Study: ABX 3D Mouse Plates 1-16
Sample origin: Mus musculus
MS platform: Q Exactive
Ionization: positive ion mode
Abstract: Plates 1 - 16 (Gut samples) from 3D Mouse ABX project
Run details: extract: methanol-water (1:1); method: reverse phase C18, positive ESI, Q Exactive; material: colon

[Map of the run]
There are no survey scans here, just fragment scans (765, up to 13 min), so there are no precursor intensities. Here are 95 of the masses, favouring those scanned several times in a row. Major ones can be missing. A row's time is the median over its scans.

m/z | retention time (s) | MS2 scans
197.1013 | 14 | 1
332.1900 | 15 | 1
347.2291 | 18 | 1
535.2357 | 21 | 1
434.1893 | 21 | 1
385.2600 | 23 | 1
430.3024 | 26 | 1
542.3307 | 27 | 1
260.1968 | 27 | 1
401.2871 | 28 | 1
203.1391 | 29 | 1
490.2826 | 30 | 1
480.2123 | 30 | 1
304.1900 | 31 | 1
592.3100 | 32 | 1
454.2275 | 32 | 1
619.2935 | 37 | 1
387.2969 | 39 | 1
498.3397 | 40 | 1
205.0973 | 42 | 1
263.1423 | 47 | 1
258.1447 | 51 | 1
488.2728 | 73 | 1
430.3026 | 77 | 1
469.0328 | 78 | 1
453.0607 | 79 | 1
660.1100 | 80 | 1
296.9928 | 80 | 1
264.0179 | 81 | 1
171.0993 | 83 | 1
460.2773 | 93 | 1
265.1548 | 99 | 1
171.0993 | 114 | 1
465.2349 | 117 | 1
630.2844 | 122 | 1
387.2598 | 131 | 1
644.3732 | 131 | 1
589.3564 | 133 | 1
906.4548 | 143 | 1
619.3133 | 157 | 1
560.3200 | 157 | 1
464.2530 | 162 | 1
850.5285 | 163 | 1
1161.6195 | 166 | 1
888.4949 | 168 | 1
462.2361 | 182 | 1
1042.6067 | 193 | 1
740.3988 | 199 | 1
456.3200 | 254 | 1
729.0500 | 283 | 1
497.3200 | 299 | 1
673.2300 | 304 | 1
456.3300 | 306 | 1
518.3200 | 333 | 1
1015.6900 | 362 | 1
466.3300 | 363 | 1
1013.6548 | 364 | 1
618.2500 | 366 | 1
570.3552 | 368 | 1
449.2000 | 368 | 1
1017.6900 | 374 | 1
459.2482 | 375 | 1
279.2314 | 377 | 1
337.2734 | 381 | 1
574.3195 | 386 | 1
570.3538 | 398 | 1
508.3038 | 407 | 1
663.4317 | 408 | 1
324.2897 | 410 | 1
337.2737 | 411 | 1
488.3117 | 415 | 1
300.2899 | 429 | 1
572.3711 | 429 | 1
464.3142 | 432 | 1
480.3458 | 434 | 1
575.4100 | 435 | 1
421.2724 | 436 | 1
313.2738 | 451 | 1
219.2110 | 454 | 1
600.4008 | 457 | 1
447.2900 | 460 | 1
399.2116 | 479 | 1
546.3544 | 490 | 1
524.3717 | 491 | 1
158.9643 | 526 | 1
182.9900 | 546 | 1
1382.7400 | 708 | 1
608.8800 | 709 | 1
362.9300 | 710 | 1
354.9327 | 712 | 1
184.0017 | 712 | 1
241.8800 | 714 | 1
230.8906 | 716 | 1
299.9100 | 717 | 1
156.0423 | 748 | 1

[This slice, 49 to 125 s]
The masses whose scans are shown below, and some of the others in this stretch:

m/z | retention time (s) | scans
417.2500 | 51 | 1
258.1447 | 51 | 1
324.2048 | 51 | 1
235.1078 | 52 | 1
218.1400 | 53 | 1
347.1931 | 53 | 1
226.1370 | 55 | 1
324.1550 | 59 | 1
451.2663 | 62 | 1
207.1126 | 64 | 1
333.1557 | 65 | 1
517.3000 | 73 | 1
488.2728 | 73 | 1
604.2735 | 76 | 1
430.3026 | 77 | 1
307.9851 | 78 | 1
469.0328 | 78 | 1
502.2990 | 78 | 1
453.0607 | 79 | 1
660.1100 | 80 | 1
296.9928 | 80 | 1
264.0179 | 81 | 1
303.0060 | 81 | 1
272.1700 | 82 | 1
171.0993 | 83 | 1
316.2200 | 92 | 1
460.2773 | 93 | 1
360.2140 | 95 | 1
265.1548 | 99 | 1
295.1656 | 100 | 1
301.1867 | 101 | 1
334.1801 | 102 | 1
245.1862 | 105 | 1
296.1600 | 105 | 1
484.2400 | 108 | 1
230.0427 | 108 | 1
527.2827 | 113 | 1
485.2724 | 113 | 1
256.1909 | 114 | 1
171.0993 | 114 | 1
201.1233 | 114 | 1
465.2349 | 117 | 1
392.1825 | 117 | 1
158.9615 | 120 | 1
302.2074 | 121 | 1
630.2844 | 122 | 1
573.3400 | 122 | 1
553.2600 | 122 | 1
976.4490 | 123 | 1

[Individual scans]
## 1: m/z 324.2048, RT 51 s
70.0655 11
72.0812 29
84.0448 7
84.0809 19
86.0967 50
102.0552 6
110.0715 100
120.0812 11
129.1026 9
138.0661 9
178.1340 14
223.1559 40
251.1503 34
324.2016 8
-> By mass alone: 138.0661 C6H8N3O+, 129.1026 C6H13N2O+, 120.0812 C8H10N+, 110.0715 C5H8N3+, 102.0552 C4H8NO2+, 86.0967 C5H12N+, 84.0809 C5H10N+, 84.0448 C4H6NO+, 72.0812 C4H10N+, 70.0655 C4H8N+. No confident formula. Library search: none.

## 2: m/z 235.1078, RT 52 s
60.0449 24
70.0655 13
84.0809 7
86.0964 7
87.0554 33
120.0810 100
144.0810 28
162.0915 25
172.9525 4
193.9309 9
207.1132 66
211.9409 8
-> Tentatively CYCLO(-PHE-SER), O=C1NC(Cc2ccccc2)C(=O)NC1CO or a related isomer (C12H14N2O3, [M+H]+). Confidence 0.60. Class: Carboxylic acids and derivatives.
Assigned peaks:
  207.1132: C11H15N2O2+ (CO lost)
  162.0915: C10H12NO+ (C2H3NO2 lost)
  144.0810: C10H10N+ (C2H5NO3 lost)
  120.0810: C8H10N+ (C4H5NO3 lost)
  87.0554: C3H7N2O+ (C9H8O2 lost)
  84.0809: C5H10N+ (C7H5NO3 lost)
  70.0655: C4H8N+ (C8H7NO3 lost)
  60.0449: C2H6NO+ (C10H9NO2 lost)

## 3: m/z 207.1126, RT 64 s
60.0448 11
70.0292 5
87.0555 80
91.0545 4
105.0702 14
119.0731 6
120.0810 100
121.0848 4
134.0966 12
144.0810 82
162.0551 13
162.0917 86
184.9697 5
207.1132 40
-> C11H15N2O2+; most likely C11H14N2O2 as [M+H]+. No structure assigned. Confidence 0.89.
Assigned peaks:
  207.1132: C11H15N2O2+ precursor
  162.0917: C10H12NO+ (CH3NO lost)
  162.0551: C9H8NO2+ (C2H7N lost)
  144.0810: C10H10N+ (CH5NO2 lost)
  134.0966: C9H12N+ (C2H3NO2 lost)
  120.0810: C8H10N+ (C3H5NO2 lost)
  105.0702: C8H9+ (C3H6N2O2 lost)
  91.0545: C7H7+ (C4H8N2O2 lost)
  87.0555: C3H7N2O+ (C8H8O lost)
  70.0292: C3H4NO+ (C8H11NO lost)
  60.0448: C2H6NO+ (C9H9NO lost)
Possible structures for C11H14N2O2 [M+H]+ (probability):
  NC(=O)C1COC(c2ccccc2)CN1 (in silico), p=14%
  none of these, p=86%

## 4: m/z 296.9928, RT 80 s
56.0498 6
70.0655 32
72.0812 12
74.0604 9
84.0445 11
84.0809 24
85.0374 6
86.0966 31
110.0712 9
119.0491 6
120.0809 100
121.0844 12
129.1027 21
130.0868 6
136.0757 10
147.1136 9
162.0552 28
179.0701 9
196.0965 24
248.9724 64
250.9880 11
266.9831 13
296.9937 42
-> Precursor loses CH2O to 266.9831, CH2O2 to 250.9880. By mass alone: 86.0966 C5H12N+, 84.0809 C5H10N+, 84.0445 C4H6NO+, 74.0604 C3H8NO+, 72.0812 C4H10N+, 70.0655 C4H8N+, 56.0498 C3H6N+. No confident formula. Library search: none.

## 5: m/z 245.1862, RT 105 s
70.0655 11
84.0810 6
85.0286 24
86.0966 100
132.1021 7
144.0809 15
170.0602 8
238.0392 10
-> Tentatively Leucylleucine, CC(C)CC(N)C(=O)NC(CC(C)C)C(=O)O or a related isomer (C12H24N2O3, [M+H]+). Confidence 0.54. Class: Carboxylic acids and derivatives.
Assigned peaks:
  132.1021: C6H14NO2+ (C6H11NO lost)
  86.0966: C5H12N+ (C7H13NO3 lost)
  85.0286: C4H5O2+ (C8H20N2O lost)
  84.0810: C5H10N+ (C7H15NO3 lost)
  70.0655: C4H8N+ (C8H17NO3 lost)

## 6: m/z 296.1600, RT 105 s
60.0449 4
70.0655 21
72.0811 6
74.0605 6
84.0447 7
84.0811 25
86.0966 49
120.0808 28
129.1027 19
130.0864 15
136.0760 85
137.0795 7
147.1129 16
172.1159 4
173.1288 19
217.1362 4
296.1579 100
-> Candidate ion formulas, none certain: C14H22N3O4+ 0.66. Top candidate: [M+H]+ of C14H21N3O4. Assuming C14H22N3O4+: fragments: 173.1288 C8H17N2O2+, 147.1129 C6H15N2O2+, 136.0760 C8H10NO+, 130.0864 C6H12NO2+, 129.1027 C6H13N2O+, 120.0808 C8H10N+, 86.0966 C5H12N+, 84.0811 C5H10N+, 84.0447 C4H6NO+, 74.0605 C3H8NO+, 72.0811 C4H10N+, 70.0655 C4H8N+, 60.0449 C2H6NO+. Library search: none.

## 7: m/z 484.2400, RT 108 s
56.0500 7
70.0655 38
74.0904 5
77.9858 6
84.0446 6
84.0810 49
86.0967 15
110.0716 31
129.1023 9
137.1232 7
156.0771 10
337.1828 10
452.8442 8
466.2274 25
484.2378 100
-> Tentative composition C19H35N5NaO8+. This ion alone may not settle the call. Confidence 0.58.
Assigned peaks:
  484.2378: C19H35N5NaO8+ precursor
  466.2274: C19H33N5NaO7+ (H2O lost)
  156.0771: C6H10N3O2+
  129.1023: C6H13N2O+
  110.0716: C5H8N3+
  86.0967: C5H12N+
  84.0810: C5H10N+
  84.0446: C4H6NO+
  70.0655: C4H8N+
  56.0500: C3H6N+

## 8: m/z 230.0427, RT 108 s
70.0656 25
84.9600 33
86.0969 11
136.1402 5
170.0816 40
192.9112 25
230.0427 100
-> Tentative composition C10H9NNaO4+. This ion alone may not settle the call.

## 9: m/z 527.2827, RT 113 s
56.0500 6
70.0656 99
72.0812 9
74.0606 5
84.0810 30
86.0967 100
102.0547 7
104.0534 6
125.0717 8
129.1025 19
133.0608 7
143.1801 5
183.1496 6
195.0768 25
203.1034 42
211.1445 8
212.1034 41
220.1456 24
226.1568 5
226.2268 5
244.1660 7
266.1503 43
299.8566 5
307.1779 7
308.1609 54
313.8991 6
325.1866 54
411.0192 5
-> Tentative composition C23H39N6O8+. Confidence 0.78.
Assigned peaks:
  308.1609: C15H22N3O4+
  307.1779: C15H23N4O3+
  266.1503: C13H20N3O3+
  244.1660: C11H22N3O3+
  220.1456: C12H18N3O+
  212.1034: C9H14N3O3+
  211.1445: C11H19N2O2+
  195.0768: C9H11N2O3+
  183.1496: C10H19N2O+
  143.1801: C10H23+
  133.0608: C4H9N2O3+
  129.1025: C6H13N2O+
  125.0717: C6H9N2O+
  102.0547: C4H8NO2+
  86.0967: C5H12N+
  84.0810: C5H10N+
  74.0606: C3H8NO+
  72.0812: C4H10N+
  70.0656: C4H8N+
  56.0500: C3H6N+

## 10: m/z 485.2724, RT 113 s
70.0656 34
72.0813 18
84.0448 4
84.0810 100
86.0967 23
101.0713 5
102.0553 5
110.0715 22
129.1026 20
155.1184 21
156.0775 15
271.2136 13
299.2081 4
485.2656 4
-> Tentative composition C21H37N6O7+. This scan alone may not settle the call. Confidence 0.59.
Assigned peaks:
  299.2081: C14H27N4O3+ (C7H10N2O4 lost)
  271.2136: C13H27N4O2+
  156.0775: C6H10N3O2+
  155.1184: C8H15N2O+
  129.1026: C6H13N2O+
  110.0715: C5H8N3+
  102.0553: C4H8NO2+
  101.0713: C4H9N2O+
  86.0967: C5H12N+
  84.0810: C5H10N+
  84.0448: C4H6NO+
  72.0813: C4H10N+
  70.0656: C4H8N+

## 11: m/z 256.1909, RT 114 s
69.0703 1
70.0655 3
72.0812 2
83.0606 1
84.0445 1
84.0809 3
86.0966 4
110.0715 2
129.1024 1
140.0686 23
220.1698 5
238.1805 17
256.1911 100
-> Tentative composition C14H26NO3+. Confidence 0.53.
Assigned peaks:
  256.1911: C14H26NO3+ precursor
  238.1805: C14H24NO2+ (H2O lost)
  220.1698: C14H22NO+ (2 H2O lost)
  86.0966: C5H12N+ (C9H14O3 lost)
  84.0809: C5H10N+ (C9H16O3 lost)
  84.0445: C4H6NO+ (C10H20O2 lost)
  72.0812: C4H10N+ (C10H16O3 lost)
  70.0655: C4H8N+ (C10H18O3 lost)
  69.0703: C5H9+ (C9H17NO3 lost)

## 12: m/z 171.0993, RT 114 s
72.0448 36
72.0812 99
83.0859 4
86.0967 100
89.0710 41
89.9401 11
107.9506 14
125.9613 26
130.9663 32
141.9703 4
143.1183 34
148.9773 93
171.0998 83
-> No confident formula. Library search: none.

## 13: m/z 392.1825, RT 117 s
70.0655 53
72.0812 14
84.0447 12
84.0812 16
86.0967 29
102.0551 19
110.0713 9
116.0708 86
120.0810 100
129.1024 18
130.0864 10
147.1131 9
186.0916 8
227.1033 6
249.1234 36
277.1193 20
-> Likely Phe-Glu-Pro, NC(Cc1ccccc1)C(=O)NC(CCC(=O)O)C(=O)N1CCCC1C(=O)O or a close isomer (C19H25N3O6, [M+H]+). Confidence 0.73. Class: Carboxylic acids and derivatives.
Assigned peaks:
  277.1193: C14H17N2O4+ (C5H9NO2 lost)
  249.1234: C13H17N2O3+ (C6H9NO3 lost)
  227.1033: C10H15N2O4+ (C9H11NO2 lost)
  186.0916: C12H12NO+
  147.1131: C6H15N2O2+
  130.0864: C6H12NO2+
  129.1024: C6H13N2O+
  120.0810: C8H10N+
  116.0708: C5H10NO2+
  110.0713: C5H8N3+
  102.0551: C4H8NO2+
  86.0967: C5H12N+
  84.0812: C5H10N+
  84.0447: C4H6NO+
  72.0812: C4H10N+
  70.0655: C4H8N+

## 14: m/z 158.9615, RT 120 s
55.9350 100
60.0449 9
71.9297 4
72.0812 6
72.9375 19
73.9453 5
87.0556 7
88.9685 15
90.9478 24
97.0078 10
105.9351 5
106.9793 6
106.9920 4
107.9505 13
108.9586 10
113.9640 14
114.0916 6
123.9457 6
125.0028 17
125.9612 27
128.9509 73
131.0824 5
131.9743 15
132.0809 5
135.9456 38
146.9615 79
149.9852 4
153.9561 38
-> Reads as salt cluster ion. Confidence 0.80.

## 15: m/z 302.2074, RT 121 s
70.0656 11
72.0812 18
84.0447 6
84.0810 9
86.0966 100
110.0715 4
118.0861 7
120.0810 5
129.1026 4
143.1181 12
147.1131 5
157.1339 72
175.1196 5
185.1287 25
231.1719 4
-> Tentatively Ala-Ile-Val, CCC(C)C(NC(=O)C(C)N)C(=O)NC(C(=O)O)C(C)C or a related isomer (C14H27N3O4, [M+H]+). Confidence 0.56.
Assigned peaks:
  231.1719: C11H23N2O3+ (C3H5NO lost)
  185.1287: C9H17N2O2+ (C5H11NO2 lost)
  157.1339: C8H17N2O+ (C6H11NO3 lost)
  147.1131: C6H15N2O2+ (C8H13NO2 lost)
  143.1181: C7H15N2O+ (C7H13NO3 lost)
  129.1026: C6H13N2O+ (C8H15NO3 lost)
  120.0810: C8H10N+
  118.0861: C5H12NO2+ (C9H16N2O2 lost)
  110.0715: C5H8N3+ (C9H20O4 lost)
  86.0966: C5H12N+
  84.0810: C5H10N+
  84.0447: C4H6NO+
  72.0812: C4H10N+
  70.0656: C4H8N+

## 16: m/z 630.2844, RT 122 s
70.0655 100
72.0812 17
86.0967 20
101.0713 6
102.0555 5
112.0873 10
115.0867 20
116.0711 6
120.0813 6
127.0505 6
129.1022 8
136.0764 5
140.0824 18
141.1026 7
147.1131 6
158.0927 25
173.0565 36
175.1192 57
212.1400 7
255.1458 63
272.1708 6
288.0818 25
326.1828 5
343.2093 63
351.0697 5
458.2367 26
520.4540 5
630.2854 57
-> C24H40N9O11+; most likely C24H39N9O11 as [M+H]+. No structure assigned. Confidence 0.82.
Assigned peaks:
  630.2854: C24H40N9O11+ precursor
  351.0697: C12H11N6O7+
  255.1458: C11H19N4O3+
  212.1400: C10H18N3O2+
  175.1192: C6H15N4O2+
  158.0927: C6H12N3O2+
  147.1131: C6H15N2O2+
  141.1026: C7H13N2O+
  140.0824: C6H10N3O+
  136.0764: C8H10NO+
  129.1022: C6H13N2O+
  127.0505: C5H7N2O2+
  120.0813: C8H10N+
  116.0711: C5H10NO2+
  115.0867: C5H11N2O+
  112.0873: C5H10N3+
  102.0555: C4H8NO2+
  101.0713: C4H9N2O+
  86.0967: C5H12N+
  72.0812: C4H10N+
  70.0655: C4H8N+

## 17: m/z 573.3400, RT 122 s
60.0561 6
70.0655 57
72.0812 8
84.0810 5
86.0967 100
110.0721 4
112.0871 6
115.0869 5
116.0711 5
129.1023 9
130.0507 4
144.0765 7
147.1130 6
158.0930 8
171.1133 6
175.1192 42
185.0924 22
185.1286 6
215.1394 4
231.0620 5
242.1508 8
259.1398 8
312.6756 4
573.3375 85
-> Tentative composition C24H45N8O8+. Confidence 0.64.
Assigned peaks:
  573.3375: C24H45N8O8+ precursor
  259.1398: C10H19N4O4+
  242.1508: C11H20N3O3+
  215.1394: C10H19N2O3+
  185.1286: C9H17N2O2+
  185.0924: C8H13N2O3+
  175.1192: C6H15N4O2+
  171.1133: C8H15N2O2+
  158.0930: C6H12N3O2+
  147.1130: C6H15N2O2+
  144.0765: C5H10N3O2+
  130.0507: C5H8NO3+
  129.1023: C6H13N2O+
  116.0711: C5H10NO2+
  115.0869: C5H11N2O+
  112.0871: C5H10N3+
  110.0721: C5H8N3+
  86.0967: C5H12N+
  84.0810: C5H10N+
  72.0812: C4H10N+
  70.0655: C4H8N+

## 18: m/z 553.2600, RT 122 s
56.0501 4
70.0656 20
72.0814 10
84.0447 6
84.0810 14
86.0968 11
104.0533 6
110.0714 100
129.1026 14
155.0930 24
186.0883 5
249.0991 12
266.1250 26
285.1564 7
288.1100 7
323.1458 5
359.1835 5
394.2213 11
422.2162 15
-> Tentative composition C22H38N6NaO9+. This ion alone may not settle the call. Confidence 0.63.
Assigned peaks:
  155.0930: C6H11N4O+
  129.1026: C6H13N2O+
  110.0714: C5H8N3+
  86.0968: C5H12N+
  84.0810: C5H10N+
  84.0447: C4H6NO+
  72.0814: C4H10N+
  70.0656: C4H8N+
  56.0501: C3H6N+

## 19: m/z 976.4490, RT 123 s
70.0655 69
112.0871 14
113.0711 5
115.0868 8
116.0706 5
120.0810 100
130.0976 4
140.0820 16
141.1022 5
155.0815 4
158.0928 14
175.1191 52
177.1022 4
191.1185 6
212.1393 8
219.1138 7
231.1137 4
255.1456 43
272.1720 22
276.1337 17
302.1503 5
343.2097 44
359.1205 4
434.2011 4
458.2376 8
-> Tentatively CC(N)C(=O)NCC(=O)NC(Cc1ccccc1)C(=O)NC(C)C(=O)NCC(=O)NC(CC(=O)O)C(=O)NC(CC(=O)O)C(=O)NC(C)C(=O)N1CCCC1C(=O)NC(CCCN=C(N)N)C(=O)O or a related isomer (C41H61N13O15, [M+H]+). Confidence 0.51.
Assigned peaks:
  302.1503: C16H20N3O3+
  276.1337: C14H18N3O3+
  272.1720: C11H22N5O3+
  231.1137: C13H15N2O2+
  219.1138: C12H15N2O2+
  212.1393: C10H18N3O2+
  191.1185: C11H15N2O+
  177.1022: C10H13N2O+
  175.1191: C6H15N4O2+
  158.0928: C6H12N3O2+
  155.0815: C7H11N2O2+
  141.1022: C7H13N2O+
  140.0820: C6H10N3O+
  130.0976: C5H12N3O+
  120.0810: C8H10N+
  116.0706: C5H10NO2+
  115.0868: C5H11N2O+
  113.0711: C5H9N2O+
  112.0871: C5H10N3+
  70.0655: C4H8N+
Possible structures for C41H61N13O15 [M+H]+ (probability):
  CC(N)C(=O)NCC(=O)NC(Cc1ccccc1)C(=O)NC(C)C(=O)NCC(=O)NC(CC(=O)O)C(=O)NC(CC(=O)O)C(=O)NC(C)C(=O)N1CCCC1C(=O)NC(CCCN=C(N)N)C(=O)O, p=29%
  none of these, p=71%

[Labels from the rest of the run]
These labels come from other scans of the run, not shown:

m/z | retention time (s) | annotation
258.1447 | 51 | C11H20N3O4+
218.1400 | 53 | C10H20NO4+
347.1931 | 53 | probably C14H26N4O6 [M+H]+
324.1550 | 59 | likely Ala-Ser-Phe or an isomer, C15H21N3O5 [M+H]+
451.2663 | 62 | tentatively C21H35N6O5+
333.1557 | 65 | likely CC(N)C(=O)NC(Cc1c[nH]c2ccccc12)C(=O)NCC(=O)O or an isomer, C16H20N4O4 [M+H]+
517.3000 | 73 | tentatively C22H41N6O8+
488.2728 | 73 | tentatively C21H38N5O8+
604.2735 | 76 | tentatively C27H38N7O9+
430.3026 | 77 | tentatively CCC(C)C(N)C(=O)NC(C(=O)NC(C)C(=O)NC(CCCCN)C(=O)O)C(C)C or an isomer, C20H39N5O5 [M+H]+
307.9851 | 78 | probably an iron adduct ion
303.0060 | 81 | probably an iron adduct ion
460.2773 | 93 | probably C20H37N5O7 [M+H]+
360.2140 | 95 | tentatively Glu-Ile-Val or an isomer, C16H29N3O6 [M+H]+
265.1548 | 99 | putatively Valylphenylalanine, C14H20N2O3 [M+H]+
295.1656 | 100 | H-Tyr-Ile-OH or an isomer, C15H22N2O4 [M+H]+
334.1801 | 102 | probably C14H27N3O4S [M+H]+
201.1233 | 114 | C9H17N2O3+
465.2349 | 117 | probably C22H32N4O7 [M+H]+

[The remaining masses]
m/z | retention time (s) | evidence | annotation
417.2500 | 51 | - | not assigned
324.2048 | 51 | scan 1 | not assigned
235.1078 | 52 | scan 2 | tentatively CYCLO(-PHE-SER) or an isomer, C12H14N2O3 [M+H]+
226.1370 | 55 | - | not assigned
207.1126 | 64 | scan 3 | probably C11H14N2O2 [M+H]+
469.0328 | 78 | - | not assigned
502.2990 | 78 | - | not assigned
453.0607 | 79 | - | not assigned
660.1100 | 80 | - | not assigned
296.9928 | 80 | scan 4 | not assigned
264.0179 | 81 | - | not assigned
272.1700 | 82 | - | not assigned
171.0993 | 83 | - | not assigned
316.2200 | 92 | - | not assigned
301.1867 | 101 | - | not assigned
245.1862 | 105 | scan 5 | tentatively Leucylleucine or an isomer, C12H24N2O3 [M+H]+
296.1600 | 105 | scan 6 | not assigned
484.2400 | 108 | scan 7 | tentatively C19H35N5NaO8+
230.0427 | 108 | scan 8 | tentatively C10H9NNaO4+
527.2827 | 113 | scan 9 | tentatively C23H39N6O8+
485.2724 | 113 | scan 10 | tentatively C21H37N6O7+
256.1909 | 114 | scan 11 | tentatively C14H26NO3+
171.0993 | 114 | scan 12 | not assigned
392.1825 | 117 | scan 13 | likely Phe-Glu-Pro or an isomer, C19H25N3O6 [M+H]+
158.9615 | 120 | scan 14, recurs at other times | probably a salt cluster ion (perhaps background, or a peak's tail)
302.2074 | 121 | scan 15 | tentatively Ala-Ile-Val or an isomer, C14H27N3O4 [M+H]+
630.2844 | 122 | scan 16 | probably C24H39N9O11 [M+H]+
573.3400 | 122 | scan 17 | tentatively C24H45N8O8+
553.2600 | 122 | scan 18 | tentatively C22H38N6NaO9+
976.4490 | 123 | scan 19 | tentatively CC(N)C(=O)NCC(=O)NC(Cc1ccccc1)C(=O)NC(C)C(=O)NCC(=O)NC(CC(=O)O)C(=O)NC(CC(=O)O)C(=O)NC(C)C(=O)N1CCCC1C(=O)NC(CCCN=C(N)N)C(=O)O or an isomer, C41H61N13O15 [M+H]+